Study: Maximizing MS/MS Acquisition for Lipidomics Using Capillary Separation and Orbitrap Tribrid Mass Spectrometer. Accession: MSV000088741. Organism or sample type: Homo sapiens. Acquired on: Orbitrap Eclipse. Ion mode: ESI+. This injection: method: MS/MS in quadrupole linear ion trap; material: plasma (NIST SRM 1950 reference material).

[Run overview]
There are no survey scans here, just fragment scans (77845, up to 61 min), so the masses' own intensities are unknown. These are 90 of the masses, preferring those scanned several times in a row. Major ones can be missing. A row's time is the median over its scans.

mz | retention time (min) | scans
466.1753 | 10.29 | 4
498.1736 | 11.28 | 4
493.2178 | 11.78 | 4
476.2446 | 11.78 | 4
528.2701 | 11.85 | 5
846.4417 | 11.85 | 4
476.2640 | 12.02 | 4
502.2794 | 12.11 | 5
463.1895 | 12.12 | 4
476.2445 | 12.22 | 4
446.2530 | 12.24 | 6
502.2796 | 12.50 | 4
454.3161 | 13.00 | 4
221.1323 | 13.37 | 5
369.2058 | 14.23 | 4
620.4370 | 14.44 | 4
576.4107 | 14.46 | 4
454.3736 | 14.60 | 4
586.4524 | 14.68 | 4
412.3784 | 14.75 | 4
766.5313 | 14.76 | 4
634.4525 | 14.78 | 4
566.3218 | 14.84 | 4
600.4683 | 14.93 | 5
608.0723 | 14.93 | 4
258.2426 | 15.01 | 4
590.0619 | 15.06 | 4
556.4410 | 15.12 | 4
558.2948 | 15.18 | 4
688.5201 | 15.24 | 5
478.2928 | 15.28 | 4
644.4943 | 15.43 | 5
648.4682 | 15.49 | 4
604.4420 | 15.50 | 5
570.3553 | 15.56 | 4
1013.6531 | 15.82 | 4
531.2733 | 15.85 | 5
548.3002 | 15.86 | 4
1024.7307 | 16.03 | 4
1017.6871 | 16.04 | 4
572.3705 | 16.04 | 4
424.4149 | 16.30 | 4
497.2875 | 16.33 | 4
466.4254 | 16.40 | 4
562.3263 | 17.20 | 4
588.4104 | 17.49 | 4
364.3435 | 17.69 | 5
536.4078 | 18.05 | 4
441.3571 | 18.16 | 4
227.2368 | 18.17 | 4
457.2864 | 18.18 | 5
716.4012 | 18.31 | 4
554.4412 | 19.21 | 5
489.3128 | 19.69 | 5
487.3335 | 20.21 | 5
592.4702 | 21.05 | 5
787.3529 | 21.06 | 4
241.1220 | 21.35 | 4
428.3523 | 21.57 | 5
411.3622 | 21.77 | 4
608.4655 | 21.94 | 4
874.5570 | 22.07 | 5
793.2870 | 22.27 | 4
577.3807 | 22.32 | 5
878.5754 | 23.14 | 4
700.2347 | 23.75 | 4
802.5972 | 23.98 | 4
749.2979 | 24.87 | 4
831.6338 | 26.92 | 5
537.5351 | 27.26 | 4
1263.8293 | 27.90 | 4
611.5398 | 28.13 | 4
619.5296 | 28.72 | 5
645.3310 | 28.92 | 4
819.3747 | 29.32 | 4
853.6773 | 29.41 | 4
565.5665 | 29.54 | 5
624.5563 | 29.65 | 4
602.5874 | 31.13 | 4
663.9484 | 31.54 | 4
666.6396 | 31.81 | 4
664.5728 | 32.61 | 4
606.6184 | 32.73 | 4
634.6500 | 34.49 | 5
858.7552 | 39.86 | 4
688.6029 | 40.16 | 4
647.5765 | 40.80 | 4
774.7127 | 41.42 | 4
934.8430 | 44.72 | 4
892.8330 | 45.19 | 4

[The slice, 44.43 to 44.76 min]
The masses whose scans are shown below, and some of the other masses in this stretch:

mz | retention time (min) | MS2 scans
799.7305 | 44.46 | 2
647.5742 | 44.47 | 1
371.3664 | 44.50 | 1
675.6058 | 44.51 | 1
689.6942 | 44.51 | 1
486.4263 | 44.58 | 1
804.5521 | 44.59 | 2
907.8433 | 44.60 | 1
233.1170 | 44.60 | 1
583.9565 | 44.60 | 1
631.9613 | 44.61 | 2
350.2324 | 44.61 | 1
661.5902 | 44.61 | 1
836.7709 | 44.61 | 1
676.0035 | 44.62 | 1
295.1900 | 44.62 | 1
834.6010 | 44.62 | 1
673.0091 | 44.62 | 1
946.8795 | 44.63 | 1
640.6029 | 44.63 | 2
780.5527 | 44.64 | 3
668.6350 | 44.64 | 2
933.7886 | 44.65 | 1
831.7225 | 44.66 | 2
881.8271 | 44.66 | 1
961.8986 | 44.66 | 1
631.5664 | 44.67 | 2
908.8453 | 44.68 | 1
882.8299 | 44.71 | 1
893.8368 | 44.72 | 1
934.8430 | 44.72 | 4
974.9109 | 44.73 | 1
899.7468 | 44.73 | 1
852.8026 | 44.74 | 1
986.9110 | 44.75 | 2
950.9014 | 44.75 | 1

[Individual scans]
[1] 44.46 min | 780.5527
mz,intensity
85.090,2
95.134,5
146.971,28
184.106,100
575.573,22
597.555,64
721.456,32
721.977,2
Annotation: Tentative composition C44H79NO8P+.

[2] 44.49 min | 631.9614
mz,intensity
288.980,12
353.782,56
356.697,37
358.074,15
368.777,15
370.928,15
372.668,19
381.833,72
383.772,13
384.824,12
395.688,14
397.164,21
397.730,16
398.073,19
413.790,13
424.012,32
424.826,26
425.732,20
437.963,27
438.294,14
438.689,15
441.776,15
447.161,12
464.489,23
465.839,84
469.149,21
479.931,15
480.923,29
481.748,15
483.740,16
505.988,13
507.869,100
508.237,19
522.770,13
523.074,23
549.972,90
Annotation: Likely inorganic or metal-containing ion. (p = 0.65)

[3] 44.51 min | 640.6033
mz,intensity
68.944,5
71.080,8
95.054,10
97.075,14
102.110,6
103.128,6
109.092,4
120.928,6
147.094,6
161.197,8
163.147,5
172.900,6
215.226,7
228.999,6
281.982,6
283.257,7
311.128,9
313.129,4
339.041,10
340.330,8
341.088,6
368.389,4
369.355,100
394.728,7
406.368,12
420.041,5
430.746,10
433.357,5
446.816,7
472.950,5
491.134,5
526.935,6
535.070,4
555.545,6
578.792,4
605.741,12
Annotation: Tentative composition C43H78NO2+.

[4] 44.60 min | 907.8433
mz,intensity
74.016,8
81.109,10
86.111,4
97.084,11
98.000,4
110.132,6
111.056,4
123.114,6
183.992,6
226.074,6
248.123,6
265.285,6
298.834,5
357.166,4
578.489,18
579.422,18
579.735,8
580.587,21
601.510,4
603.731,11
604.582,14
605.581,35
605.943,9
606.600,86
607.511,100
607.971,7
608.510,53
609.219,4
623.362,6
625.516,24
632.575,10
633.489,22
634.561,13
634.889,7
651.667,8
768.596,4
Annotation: Tentative composition C56H111N2O6+. This ion alone may not settle the call.

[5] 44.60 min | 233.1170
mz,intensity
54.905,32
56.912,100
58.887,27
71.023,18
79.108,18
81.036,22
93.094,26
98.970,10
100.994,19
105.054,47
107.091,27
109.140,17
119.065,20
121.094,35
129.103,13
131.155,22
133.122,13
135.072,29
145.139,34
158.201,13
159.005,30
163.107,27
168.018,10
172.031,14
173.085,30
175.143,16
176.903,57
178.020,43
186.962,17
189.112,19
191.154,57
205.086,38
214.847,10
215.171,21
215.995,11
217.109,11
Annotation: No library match. Formula: undetermined. Mass differences fit C2H4 to 205.086.

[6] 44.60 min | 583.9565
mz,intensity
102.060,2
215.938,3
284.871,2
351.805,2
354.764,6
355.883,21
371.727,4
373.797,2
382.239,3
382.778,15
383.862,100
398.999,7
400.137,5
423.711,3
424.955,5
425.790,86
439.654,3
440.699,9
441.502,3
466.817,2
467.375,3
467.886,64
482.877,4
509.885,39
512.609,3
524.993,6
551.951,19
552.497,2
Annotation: Likely inorganic or metal-containing ion. (p = 0.65)

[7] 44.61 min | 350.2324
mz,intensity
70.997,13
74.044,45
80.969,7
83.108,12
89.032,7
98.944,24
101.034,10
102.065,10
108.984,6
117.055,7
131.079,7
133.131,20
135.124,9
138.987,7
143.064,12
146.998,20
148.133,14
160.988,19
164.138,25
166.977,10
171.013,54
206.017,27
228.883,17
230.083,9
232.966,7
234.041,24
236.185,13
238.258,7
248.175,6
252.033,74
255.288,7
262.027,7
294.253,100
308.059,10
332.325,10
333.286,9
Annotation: Tentative composition C20H32NO4+. Some main peaks are unassigned, so the spectrum may be mixed.

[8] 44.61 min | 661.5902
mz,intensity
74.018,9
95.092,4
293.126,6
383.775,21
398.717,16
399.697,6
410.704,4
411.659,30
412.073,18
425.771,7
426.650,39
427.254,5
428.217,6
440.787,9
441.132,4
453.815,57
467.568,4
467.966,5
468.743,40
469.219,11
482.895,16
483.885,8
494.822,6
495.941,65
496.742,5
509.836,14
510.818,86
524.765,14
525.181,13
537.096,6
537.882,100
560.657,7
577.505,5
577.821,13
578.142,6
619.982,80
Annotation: Likely inorganic or metal-containing ion. (p = 0.65)

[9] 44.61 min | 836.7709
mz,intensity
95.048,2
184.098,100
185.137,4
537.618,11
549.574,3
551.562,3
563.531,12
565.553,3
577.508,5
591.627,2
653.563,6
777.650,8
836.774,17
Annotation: Tentative composition C52H102NO6+.

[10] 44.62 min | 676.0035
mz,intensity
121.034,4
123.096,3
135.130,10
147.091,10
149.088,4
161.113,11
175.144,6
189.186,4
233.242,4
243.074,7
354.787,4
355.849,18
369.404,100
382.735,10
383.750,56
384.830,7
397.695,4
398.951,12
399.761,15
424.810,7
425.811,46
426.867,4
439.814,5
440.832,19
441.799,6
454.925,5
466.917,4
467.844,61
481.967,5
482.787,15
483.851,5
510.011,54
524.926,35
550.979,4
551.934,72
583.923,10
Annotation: Likely inorganic or metal-containing ion. (p = 0.65)

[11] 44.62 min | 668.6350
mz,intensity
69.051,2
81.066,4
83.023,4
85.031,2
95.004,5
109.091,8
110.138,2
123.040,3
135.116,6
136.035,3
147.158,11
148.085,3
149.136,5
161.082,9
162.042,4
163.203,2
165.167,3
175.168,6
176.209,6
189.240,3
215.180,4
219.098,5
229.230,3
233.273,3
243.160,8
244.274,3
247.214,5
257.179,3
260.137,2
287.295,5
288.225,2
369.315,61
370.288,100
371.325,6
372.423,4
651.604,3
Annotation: Tentative composition C45H82NO2+.

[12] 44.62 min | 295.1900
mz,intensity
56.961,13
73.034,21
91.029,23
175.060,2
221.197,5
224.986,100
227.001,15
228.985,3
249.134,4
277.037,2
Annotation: Likely siloxane background ion. This scan alone may not settle the call. (p = 0.93)

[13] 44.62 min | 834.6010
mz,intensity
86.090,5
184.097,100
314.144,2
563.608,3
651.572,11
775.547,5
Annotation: Tentatively the lipid PC 40:6 (C48H84NO8P, [M+H]+). (p = 0.63).
Peaks:
  184.097 C9H14NO3+

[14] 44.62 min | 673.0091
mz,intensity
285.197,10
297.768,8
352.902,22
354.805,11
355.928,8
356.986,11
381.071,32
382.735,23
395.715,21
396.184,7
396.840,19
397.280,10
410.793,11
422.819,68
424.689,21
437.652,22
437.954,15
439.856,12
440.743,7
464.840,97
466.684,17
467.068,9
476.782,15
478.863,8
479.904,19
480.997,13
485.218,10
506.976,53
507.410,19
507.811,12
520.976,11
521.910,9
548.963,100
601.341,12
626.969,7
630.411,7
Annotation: Likely inorganic or metal-containing ion. (p = 0.65)

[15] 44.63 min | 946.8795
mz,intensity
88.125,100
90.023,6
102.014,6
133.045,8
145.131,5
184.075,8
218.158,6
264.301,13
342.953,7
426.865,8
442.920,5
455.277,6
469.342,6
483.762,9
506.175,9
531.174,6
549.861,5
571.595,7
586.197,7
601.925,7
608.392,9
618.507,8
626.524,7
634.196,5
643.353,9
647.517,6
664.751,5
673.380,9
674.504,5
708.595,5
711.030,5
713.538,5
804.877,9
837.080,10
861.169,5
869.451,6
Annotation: Tentative composition C60H116NO6+. Some main peaks are unassigned, so the spectrum may be mixed.

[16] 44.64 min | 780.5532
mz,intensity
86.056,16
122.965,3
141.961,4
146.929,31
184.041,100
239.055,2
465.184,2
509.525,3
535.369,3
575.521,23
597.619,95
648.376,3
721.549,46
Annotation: Tentative composition C44H79NO8P+.

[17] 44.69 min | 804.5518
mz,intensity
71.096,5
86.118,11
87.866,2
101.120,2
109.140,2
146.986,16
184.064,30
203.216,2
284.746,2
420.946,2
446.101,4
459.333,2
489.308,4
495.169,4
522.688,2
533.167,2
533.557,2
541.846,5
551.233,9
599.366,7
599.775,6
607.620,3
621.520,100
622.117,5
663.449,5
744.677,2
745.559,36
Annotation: Tentatively the lipid PC O-36:5;O (C44H80NO8P, [M+Na]+). (p = 0.57).
Peaks:
  599.366 C30H57NaO8P+

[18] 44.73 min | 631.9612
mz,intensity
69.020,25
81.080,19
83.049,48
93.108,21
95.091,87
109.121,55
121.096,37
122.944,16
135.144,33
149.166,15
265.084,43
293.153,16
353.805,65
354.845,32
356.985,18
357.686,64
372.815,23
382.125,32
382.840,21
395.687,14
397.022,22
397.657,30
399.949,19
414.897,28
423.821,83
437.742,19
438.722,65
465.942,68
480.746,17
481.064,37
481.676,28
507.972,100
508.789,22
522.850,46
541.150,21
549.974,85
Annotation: Likely inorganic or metal-containing ion. (p = 0.65)

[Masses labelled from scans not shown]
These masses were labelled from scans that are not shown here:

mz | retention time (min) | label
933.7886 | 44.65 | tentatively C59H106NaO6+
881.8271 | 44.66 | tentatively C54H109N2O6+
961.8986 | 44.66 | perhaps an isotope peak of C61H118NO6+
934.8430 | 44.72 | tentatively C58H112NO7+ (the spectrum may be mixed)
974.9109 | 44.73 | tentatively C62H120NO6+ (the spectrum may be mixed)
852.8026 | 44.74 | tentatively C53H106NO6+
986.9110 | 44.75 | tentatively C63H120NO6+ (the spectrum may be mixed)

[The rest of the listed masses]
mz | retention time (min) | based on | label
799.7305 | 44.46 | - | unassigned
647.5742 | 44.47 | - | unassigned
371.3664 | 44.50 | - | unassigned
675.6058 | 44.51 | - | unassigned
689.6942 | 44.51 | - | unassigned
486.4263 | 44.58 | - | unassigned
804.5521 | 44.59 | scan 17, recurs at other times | tentatively PC O-36:5;O, C44H80NO8P [M+Na]+ (perhaps background, or a peak's tail)
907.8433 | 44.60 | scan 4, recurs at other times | tentatively C56H111N2O6+ (perhaps background, or a peak's tail)
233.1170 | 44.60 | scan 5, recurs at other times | unassigned (perhaps background, or a peak's tail)
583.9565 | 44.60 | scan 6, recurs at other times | probably an inorganic or metal-containing ion (perhaps background, or a peak's tail)
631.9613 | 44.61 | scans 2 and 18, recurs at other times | probably an inorganic or metal-containing ion (perhaps background, or a peak's tail)
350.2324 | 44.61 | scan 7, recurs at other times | tentatively C20H32NO4+ (the spectrum may be mixed) (perhaps background, or a peak's tail)
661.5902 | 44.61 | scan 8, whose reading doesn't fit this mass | unassigned
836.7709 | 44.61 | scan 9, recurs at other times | tentatively C52H102NO6+ (perhaps background, or a peak's tail)
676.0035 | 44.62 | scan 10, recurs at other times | probably an inorganic or metal-containing ion (perhaps background, or a peak's tail)
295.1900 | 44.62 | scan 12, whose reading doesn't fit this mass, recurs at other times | unassigned (perhaps background, or a peak's tail)
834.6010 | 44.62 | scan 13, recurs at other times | tentatively PC 40:6, C48H84NO8P [M+H]+ (perhaps background, or a peak's tail)
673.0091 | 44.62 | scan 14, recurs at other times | probably an inorganic or metal-containing ion (perhaps background, or a peak's tail)
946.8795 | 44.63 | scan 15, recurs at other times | tentatively C60H116NO6+ (the spectrum may be mixed) (perhaps background, or a peak's tail)
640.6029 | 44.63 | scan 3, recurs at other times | tentatively C43H78NO2+ (perhaps background, or a peak's tail)
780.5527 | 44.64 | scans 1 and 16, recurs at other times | tentatively C44H79NO8P+ (perhaps background, or a peak's tail)
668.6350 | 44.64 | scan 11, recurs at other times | tentatively C45H82NO2+ (perhaps background, or a peak's tail)
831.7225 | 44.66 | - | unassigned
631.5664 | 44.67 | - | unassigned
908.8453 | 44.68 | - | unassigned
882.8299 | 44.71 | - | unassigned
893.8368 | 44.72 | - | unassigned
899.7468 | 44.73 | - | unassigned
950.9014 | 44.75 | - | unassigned